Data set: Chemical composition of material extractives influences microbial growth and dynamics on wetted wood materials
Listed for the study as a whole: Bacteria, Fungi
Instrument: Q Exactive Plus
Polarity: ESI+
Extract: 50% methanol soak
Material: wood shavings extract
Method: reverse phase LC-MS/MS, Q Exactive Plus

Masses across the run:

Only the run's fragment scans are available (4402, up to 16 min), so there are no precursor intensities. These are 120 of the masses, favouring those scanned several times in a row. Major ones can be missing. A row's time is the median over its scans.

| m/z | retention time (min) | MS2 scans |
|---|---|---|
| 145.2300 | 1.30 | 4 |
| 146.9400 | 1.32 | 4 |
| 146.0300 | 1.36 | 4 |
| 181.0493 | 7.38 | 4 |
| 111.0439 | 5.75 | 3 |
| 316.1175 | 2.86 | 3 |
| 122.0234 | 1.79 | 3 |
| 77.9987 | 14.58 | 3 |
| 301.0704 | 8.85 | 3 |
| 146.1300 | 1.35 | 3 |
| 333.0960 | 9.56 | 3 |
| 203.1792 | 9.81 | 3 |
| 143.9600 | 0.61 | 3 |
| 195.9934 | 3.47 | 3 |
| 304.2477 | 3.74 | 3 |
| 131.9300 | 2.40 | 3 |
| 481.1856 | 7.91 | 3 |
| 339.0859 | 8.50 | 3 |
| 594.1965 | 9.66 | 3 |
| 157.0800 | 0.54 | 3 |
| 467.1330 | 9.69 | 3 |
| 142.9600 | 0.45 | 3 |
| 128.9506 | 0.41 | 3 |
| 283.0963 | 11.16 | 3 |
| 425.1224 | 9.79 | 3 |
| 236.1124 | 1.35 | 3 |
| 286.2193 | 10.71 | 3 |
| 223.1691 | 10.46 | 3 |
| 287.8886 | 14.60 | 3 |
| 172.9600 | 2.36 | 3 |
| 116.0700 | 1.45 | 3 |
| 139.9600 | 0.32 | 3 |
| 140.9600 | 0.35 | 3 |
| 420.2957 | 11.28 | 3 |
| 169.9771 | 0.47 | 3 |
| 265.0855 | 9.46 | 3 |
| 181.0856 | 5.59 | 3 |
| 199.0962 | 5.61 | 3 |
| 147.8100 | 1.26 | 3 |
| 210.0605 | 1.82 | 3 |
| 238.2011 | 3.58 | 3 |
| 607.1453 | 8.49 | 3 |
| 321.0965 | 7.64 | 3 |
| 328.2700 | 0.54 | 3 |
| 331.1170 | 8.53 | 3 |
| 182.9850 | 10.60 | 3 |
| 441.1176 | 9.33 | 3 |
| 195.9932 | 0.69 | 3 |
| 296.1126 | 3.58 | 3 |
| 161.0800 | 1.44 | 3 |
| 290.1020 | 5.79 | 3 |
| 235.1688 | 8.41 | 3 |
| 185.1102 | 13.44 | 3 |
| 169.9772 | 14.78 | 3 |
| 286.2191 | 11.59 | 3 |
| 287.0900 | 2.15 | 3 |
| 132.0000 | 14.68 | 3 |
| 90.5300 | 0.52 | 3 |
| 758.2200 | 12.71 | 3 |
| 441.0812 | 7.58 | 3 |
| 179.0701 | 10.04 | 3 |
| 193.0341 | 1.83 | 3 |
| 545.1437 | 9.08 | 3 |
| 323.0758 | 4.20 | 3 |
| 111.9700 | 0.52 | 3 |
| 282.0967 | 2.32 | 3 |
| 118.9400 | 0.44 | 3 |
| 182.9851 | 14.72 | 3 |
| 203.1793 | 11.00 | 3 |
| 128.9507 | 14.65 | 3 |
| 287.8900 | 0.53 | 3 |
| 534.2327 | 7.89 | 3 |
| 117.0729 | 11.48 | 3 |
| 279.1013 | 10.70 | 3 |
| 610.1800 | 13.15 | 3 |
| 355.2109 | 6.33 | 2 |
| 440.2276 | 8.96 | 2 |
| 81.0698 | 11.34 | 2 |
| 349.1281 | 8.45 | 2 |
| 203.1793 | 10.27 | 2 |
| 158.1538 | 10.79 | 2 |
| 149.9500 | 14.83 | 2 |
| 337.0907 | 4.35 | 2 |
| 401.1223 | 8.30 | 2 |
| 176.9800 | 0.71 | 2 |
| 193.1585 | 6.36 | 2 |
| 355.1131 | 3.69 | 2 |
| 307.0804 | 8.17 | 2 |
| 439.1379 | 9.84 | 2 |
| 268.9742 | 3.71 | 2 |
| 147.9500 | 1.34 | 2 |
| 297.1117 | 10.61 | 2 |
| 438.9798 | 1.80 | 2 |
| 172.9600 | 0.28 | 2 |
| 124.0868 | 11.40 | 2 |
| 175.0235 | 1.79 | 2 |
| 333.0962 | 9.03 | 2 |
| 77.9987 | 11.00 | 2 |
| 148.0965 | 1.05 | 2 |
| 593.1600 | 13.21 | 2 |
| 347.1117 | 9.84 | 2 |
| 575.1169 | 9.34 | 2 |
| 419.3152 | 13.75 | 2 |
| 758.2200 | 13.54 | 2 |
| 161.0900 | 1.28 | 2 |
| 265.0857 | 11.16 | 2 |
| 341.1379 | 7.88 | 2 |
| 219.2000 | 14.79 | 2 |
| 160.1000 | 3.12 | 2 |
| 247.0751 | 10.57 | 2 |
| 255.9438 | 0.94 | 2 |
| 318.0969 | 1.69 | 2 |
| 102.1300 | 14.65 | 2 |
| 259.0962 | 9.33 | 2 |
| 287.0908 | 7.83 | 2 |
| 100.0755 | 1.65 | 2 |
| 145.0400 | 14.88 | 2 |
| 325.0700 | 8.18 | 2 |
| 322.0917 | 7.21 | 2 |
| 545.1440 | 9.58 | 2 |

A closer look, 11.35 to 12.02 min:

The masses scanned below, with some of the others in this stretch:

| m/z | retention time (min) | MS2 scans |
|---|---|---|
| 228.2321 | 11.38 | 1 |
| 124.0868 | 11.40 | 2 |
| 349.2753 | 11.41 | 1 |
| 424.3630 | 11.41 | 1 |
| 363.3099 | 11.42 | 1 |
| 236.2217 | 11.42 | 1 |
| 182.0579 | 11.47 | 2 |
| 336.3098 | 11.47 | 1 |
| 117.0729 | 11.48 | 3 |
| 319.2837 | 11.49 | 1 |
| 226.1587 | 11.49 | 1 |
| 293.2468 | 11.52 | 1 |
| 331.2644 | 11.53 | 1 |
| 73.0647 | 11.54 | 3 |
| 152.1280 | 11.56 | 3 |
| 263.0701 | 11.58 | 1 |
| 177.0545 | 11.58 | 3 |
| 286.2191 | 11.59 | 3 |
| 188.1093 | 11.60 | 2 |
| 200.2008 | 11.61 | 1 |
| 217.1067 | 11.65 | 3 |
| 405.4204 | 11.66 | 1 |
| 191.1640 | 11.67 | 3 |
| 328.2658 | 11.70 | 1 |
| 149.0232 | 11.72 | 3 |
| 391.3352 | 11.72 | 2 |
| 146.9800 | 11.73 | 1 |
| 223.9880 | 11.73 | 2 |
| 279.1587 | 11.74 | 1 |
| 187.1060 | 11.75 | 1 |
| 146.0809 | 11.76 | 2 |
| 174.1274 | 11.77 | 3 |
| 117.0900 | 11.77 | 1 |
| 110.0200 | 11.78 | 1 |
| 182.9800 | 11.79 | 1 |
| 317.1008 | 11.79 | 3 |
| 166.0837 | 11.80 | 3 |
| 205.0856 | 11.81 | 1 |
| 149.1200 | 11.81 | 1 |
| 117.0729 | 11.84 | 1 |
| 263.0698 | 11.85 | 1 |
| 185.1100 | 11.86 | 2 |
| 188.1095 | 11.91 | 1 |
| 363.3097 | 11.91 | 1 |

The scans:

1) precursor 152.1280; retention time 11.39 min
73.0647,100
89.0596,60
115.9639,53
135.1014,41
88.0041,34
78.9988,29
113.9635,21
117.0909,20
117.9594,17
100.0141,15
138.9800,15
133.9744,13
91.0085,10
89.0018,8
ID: [M+NH4]+ of C6H14O3; best candidate, uncertain: 2-(2-Ethoxyethoxy)ethanol, CCOCCOCCO. (p = 0.58). Likely class: Organooxygen compounds.
Structure candidates for C6H14O3 [M+NH4]+, most likely first:
2-(2-Ethoxyethoxy)ethanol, CCOCCOCCO 0.58
none of these 0.42
Fragment ions:
m/z 135.1014 C6H15O3+ loss of NH3
m/z 117.0909 C6H13O2+ loss of H2O + NH3
m/z 89.0596 C4H9O2+
m/z 73.0647 C4H9O+

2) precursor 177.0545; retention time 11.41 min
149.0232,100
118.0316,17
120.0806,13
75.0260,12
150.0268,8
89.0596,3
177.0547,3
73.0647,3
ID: Precursor loses C2H4 to 149.0232. Formula candidates: C10H9O3+, score 0.60. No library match.

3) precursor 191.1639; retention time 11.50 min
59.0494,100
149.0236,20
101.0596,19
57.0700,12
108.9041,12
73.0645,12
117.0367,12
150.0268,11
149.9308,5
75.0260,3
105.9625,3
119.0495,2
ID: Likely formula C10H22O3 ([M+H]+, ion C10H23O3+). (p = 0.97). Likely class: Organooxygen compounds.
Structure candidates for C10H22O3 [M+H]+, most likely first:
1-(1-butoxypropan-2-yloxy)propan-2-ol, CCCCOCC(C)OCC(C)O 0.17
3-(3-butoxypropoxy)propan-1-ol, CCCCOCCCOCCCO (in silico) 0.03
none of these 0.80
Fragment ions:
m/z 101.0596 C5H9O2+
m/z 73.0645 C4H9O+ loss of C6H14O2
m/z 59.0494 C3H7O+ loss of C7H16O2
m/z 57.0700 C4H9+ loss of C6H14O3

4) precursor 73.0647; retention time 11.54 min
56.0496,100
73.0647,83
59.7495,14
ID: Best ion formula, uncertain: C4H9O+. May be an in-source fragment.

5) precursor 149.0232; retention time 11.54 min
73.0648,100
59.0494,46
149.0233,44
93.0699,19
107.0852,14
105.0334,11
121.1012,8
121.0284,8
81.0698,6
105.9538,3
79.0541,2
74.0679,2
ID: Composition C8H5O3+; not identified further. This scan alone may not settle the call. Much of the strong signal is not assigned to this ion.

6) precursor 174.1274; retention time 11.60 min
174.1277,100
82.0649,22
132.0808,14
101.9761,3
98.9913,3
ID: Likely formula C12H15N ([M+H]+, ion C12H16N+). (p = 0.91).
Structure candidates for C12H15N [M+H]+, most likely first:
6-(3-methylphenyl)-2,3,4,5-tetrahydropyridine, Cc1cccc(C2=NCCCC2)c1 0.10
4-methyl-2,6-bis(prop-2-enylidene)-3H-pyridine, C=CC=C1C=C(C)CC(=CC=C)N1 0.05
5-benzyl-4-methyl-3,4-dihydro-2H-pyrrole, CC1CCN=C1Cc1ccccc1 0.04
none of these 0.81
Fragment ions:
m/z 174.1277 C12H16N+ (precursor)
m/z 132.0808 C9H10N+ loss of C3H6
m/z 82.0649 C5H8N+ loss of C7H8

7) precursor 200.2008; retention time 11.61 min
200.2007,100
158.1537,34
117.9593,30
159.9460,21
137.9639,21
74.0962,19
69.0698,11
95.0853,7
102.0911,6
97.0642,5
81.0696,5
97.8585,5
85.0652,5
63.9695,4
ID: Likely formula C12H25NO ([M+H]+, ion C12H26NO+).

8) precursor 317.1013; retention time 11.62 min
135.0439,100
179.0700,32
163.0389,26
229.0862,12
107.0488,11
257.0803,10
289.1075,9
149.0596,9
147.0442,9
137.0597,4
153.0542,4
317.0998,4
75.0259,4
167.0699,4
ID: Likely formula C17H16O6 ([M+H]+, ion C17H17O6+). (p = 0.93).
Structure candidates for C17H16O6 [M+H]+, most likely first:
COc1cc(C2COc3cc(O)ccc3C2=O)cc(OC)c1O 0.10
violanone, COc1ccc(C2COc3cc(O)ccc3C2=O)c(OC)c1O 0.09
COc1cc(C2COc3cc(O)ccc3C2=O)cc(O)c1OC (in silico) 0.08
none of these 0.73
Fragment ions:
m/z 317.0998 C17H17O6+ (precursor)
m/z 289.1075 C16H17O5+ loss of CO
m/z 257.0803 C15H13O4+ loss of C2H4O2
m/z 229.0862 C14H13O3+ loss of C3H4O3
m/z 179.0700 C10H11O3+ loss of C7H6O3
m/z 163.0389 C9H7O3+ loss of C8H10O3
m/z 153.0542 C8H9O3+ loss of C9H8O3
m/z 149.0596 C9H9O2+ loss of C8H8O4
m/z 147.0442 C9H7O2+ loss of C8H10O4
m/z 137.0597 C8H9O2+ loss of C9H8O4
m/z 135.0439 C8H7O2+ loss of C9H10O4
m/z 107.0488 C7H7O+

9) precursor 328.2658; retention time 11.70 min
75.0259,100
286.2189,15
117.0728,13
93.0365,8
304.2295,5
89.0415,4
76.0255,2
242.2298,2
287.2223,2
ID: Precursor loses C3H6 to 286.2189. Formula candidates: C19H38NOS+, score 0.31. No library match.

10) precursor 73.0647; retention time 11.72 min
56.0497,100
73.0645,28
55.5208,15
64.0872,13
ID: Best ion formula, uncertain: C4H9O+. May be an in-source fragment. Much of the strong signal is not assigned to this ion.

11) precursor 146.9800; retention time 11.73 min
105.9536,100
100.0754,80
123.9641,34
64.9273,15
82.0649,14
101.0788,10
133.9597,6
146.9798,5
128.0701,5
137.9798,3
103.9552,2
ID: Reads as inorganic or metal-containing ion. This scan alone may not settle the call. (p = 0.76)

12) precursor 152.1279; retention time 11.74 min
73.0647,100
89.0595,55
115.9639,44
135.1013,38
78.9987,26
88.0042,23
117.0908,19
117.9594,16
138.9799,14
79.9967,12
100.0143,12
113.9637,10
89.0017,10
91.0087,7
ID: [M+NH4]+ of C6H14O3; best candidate, uncertain: 2-(2-Ethoxyethoxy)ethanol, CCOCCOCCO. (p = 0.58). Likely class: Organooxygen compounds.
Structure candidates for C6H14O3 [M+NH4]+, most likely first:
2-(2-Ethoxyethoxy)ethanol, CCOCCOCCO 0.58
none of these 0.42
Fragment ions:
m/z 135.1013 C6H15O3+ loss of NH3
m/z 117.0908 C6H13O2+ loss of H2O + NH3
m/z 89.0595 C4H9O2+
m/z 73.0647 C4H9O+

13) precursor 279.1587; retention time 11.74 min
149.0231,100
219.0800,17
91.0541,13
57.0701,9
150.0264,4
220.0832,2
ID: Likely formula C16H22O4 ([M+H]+, ion C16H23O4+). (p = 0.97). Likely class: Benzene and substituted derivatives.
Fragment ions:
m/z 149.0231 C8H5O3+ loss of C8H18O
m/z 91.0541 C7H7+ loss of C9H16O4
m/z 57.0701 C4H9+

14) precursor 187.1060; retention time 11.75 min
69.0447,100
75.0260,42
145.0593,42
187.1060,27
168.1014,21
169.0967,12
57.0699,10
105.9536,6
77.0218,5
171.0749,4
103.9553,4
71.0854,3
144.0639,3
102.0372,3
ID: Precursor loses C3H6 to 145.0593. Low-mass fragments fit 169.0967 C8H13N2O2+, 69.0447 C3H5N2+, 57.0699 C4H9+. Formula: undetermined. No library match.

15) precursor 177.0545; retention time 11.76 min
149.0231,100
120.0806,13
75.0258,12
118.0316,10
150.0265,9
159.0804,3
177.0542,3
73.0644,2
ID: Precursor loses C2H4 to 149.0231. Formula candidates: C10H9O3+, score 0.84. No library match.

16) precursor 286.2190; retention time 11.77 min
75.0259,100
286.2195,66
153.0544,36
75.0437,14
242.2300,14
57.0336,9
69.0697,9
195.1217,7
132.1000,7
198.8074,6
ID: Precursor loses CO2 to 242.2300. Low-mass fragments fit 75.0437 C3H7O2+, 69.0697 C5H9+, 57.0336 C3H5O+. Formula: undetermined. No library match.

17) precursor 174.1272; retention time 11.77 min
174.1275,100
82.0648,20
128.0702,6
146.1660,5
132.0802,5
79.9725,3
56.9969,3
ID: Likely formula C12H15N ([M+H]+, ion C12H16N+). This scan alone may not settle the call. (p = 0.79).
Structure candidates for C12H15N [M+H]+, most likely first:
6-(3-methylphenyl)-2,3,4,5-tetrahydropyridine, Cc1cccc(C2=NCCCC2)c1 0.08
4-methyl-2,6-bis(prop-2-enylidene)-3H-pyridine, C=CC=C1C=C(C)CC(=CC=C)N1 0.04
5-benzyl-4-methyl-3,4-dihydro-2H-pyrrole, CC1CCN=C1Cc1ccccc1 0.03
none of these 0.85
Fragment ions:
m/z 174.1275 C12H16N+ (precursor)
m/z 132.0802 C9H10N+ loss of C3H6
m/z 82.0648 C5H8N+ loss of C7H8

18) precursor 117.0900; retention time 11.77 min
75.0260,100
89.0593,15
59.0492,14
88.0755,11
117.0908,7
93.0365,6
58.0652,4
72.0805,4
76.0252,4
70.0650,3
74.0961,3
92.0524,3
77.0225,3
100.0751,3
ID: Precursor loses C2H4 to 89.0593. Low-mass fragments fit 89.0593 C4H9O2+, 88.0755 C4H10NO+, 59.0492 C3H7O+. Formula: undetermined. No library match.

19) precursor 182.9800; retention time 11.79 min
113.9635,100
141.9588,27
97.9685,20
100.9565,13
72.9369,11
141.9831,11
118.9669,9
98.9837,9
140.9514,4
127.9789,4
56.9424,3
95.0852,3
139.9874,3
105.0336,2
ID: Reads as inorganic or metal-containing ion. (p = 0.80)

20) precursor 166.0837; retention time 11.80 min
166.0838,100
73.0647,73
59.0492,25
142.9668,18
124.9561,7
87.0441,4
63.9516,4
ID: Low-mass fragments fit 87.0441 C4H7O2+, 73.0647 C4H9O+, 59.0492 C3H7O+. Formula: undetermined. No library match.

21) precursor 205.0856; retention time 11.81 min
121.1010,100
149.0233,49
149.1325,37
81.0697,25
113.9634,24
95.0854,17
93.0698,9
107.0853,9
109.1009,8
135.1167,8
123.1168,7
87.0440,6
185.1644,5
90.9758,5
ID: [M+H-H2O]+ of C12H14O4; best candidate, uncertain: Monobutyl phthalate, CCCCOC(=O)c1ccccc1C(=O)O. (p = 0.54). Likely class: Benzene and substituted derivatives.
Structure candidates for C12H14O4 [M+H-H2O]+, most likely first:
Monobutyl phthalate, CCCCOC(=O)c1ccccc1C(=O)O 0.54
none of these 0.46
Fragment ions:
m/z 149.0233 C8H5O3+ loss of C4H8
m/z 121.1010 C9H13+ loss of C3O3
m/z 107.0853 C8H11+ loss of C4H2O3
m/z 93.0698 C7H9+ loss of C5H4O3
m/z 87.0440 C4H7O2+ loss of C8H6O
m/z 81.0697 C6H9+ loss of C6H4O3

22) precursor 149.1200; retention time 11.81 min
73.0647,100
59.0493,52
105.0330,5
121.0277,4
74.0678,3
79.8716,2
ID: Formula: undetermined. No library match.

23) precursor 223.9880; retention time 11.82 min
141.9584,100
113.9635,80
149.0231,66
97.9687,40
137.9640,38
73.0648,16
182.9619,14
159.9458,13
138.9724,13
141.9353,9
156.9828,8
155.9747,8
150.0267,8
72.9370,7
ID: Reads as inorganic or metal-containing ion. (p = 0.80)

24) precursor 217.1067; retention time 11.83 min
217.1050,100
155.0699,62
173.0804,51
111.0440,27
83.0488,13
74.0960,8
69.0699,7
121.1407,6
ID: Low-mass fragments fit 155.0699 C8H11O3+, 111.0440 C6H7O2+, 83.0488 C5H7O+, 74.0960 C4H12N+, 69.0699 C5H9+. Formula: undetermined. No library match.

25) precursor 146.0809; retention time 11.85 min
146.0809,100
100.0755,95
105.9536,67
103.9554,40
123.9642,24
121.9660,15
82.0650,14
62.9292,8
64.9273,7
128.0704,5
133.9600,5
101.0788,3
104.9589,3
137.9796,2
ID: Best ion formula, uncertain: C6H12NO3+.

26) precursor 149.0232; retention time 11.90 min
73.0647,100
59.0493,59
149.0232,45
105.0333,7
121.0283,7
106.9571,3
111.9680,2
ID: Composition C8H5O3+; not identified further. This scan alone may not settle the call. Much of the strong signal is not assigned to this ion.

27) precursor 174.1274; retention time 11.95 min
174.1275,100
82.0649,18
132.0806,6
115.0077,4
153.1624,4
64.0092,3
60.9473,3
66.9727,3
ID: Likely formula C12H15N ([M+H]+, ion C12H16N+). (p = 0.86).
Structure candidates for C12H15N [M+H]+, most likely first:
6-(3-methylphenyl)-2,3,4,5-tetrahydropyridine, Cc1cccc(C2=NCCCC2)c1 0.11
4-methyl-2,6-bis(prop-2-enylidene)-3H-pyridine, C=CC=C1C=C(C)CC(=CC=C)N1 0.05
1-(2-methylphenyl)-N-prop-2-enylethanimine, C=CCN=C(C)c1ccccc1C 0.03
none of these 0.81
Fragment ions:
m/z 174.1275 C12H16N+ (precursor)
m/z 132.0806 C9H10N+ loss of C3H6
m/z 82.0649 C5H8N+ loss of C7H8

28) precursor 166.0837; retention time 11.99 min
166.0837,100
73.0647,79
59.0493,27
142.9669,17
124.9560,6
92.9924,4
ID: Low-mass fragments fit 73.0647 C4H9O+, 59.0493 C3H7O+. Formula: undetermined. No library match.

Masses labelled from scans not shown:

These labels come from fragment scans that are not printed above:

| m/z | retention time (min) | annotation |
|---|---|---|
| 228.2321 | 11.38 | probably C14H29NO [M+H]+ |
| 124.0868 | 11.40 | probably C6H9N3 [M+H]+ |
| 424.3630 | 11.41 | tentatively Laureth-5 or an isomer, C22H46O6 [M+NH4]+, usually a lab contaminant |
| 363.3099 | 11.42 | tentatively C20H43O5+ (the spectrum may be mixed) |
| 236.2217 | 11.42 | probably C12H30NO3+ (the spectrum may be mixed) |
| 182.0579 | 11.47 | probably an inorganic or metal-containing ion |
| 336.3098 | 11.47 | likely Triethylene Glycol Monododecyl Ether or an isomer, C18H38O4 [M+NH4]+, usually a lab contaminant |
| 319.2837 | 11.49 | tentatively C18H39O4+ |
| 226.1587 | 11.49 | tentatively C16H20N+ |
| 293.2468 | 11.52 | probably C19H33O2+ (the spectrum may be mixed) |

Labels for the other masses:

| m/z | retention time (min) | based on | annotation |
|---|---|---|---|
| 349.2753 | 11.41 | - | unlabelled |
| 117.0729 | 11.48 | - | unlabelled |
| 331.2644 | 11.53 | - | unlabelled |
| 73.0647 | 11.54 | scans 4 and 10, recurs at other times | tentatively C4H9O+ (perhaps background, or a peak's tail) |
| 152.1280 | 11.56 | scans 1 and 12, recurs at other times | tentatively 2-(2-Ethoxyethoxy)ethanol, C6H14O3 [M+NH4]+, usually a lab contaminant (perhaps background, or a peak's tail) |
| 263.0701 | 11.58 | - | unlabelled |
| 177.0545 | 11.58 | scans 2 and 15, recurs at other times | unlabelled (perhaps background, or a peak's tail) |
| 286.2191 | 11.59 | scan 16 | unlabelled |
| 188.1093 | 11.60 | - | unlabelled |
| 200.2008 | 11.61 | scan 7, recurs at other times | probably C12H25NO [M+H]+ (perhaps background, or a peak's tail) |
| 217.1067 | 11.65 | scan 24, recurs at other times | unlabelled (perhaps background, or a peak's tail) |
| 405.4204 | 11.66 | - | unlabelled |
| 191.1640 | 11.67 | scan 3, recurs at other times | probably C10H22O3 [M+H]+ (perhaps background, or a peak's tail) |
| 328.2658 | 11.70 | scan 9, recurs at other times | unlabelled (perhaps background, or a peak's tail) |
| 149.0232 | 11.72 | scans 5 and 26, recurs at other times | probably C8H5O3+ (the spectrum may be mixed) (perhaps background, or a peak's tail) |
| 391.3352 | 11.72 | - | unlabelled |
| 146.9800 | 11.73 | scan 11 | probably an inorganic or metal-containing ion |
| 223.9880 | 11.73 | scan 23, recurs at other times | probably an inorganic or metal-containing ion (perhaps background, or a peak's tail) |
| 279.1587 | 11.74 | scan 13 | probably C16H22O4 [M+H]+ |
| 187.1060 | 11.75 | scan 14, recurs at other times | unlabelled (perhaps background, or a peak's tail) |
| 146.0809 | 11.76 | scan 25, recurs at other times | tentatively C6H12NO3+ (perhaps background, or a peak's tail) |
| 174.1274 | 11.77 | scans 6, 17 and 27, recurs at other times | probably C12H15N [M+H]+ (perhaps background, or a peak's tail) |
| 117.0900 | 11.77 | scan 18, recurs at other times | unlabelled (perhaps background, or a peak's tail) |
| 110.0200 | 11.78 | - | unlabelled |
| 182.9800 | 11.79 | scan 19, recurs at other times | probably an inorganic or metal-containing ion (perhaps background, or a peak's tail) |
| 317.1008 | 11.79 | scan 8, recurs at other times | probably C17H16O6 [M+H]+ (perhaps background, or a peak's tail) |
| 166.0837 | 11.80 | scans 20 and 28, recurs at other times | unlabelled (perhaps background, or a peak's tail) |
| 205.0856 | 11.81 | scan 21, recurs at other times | tentatively Monobutyl phthalate, C12H14O4 [M+H-H2O]+, usually a lab contaminant (perhaps background, or a peak's tail) |
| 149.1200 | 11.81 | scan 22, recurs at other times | unlabelled (perhaps background, or a peak's tail) |
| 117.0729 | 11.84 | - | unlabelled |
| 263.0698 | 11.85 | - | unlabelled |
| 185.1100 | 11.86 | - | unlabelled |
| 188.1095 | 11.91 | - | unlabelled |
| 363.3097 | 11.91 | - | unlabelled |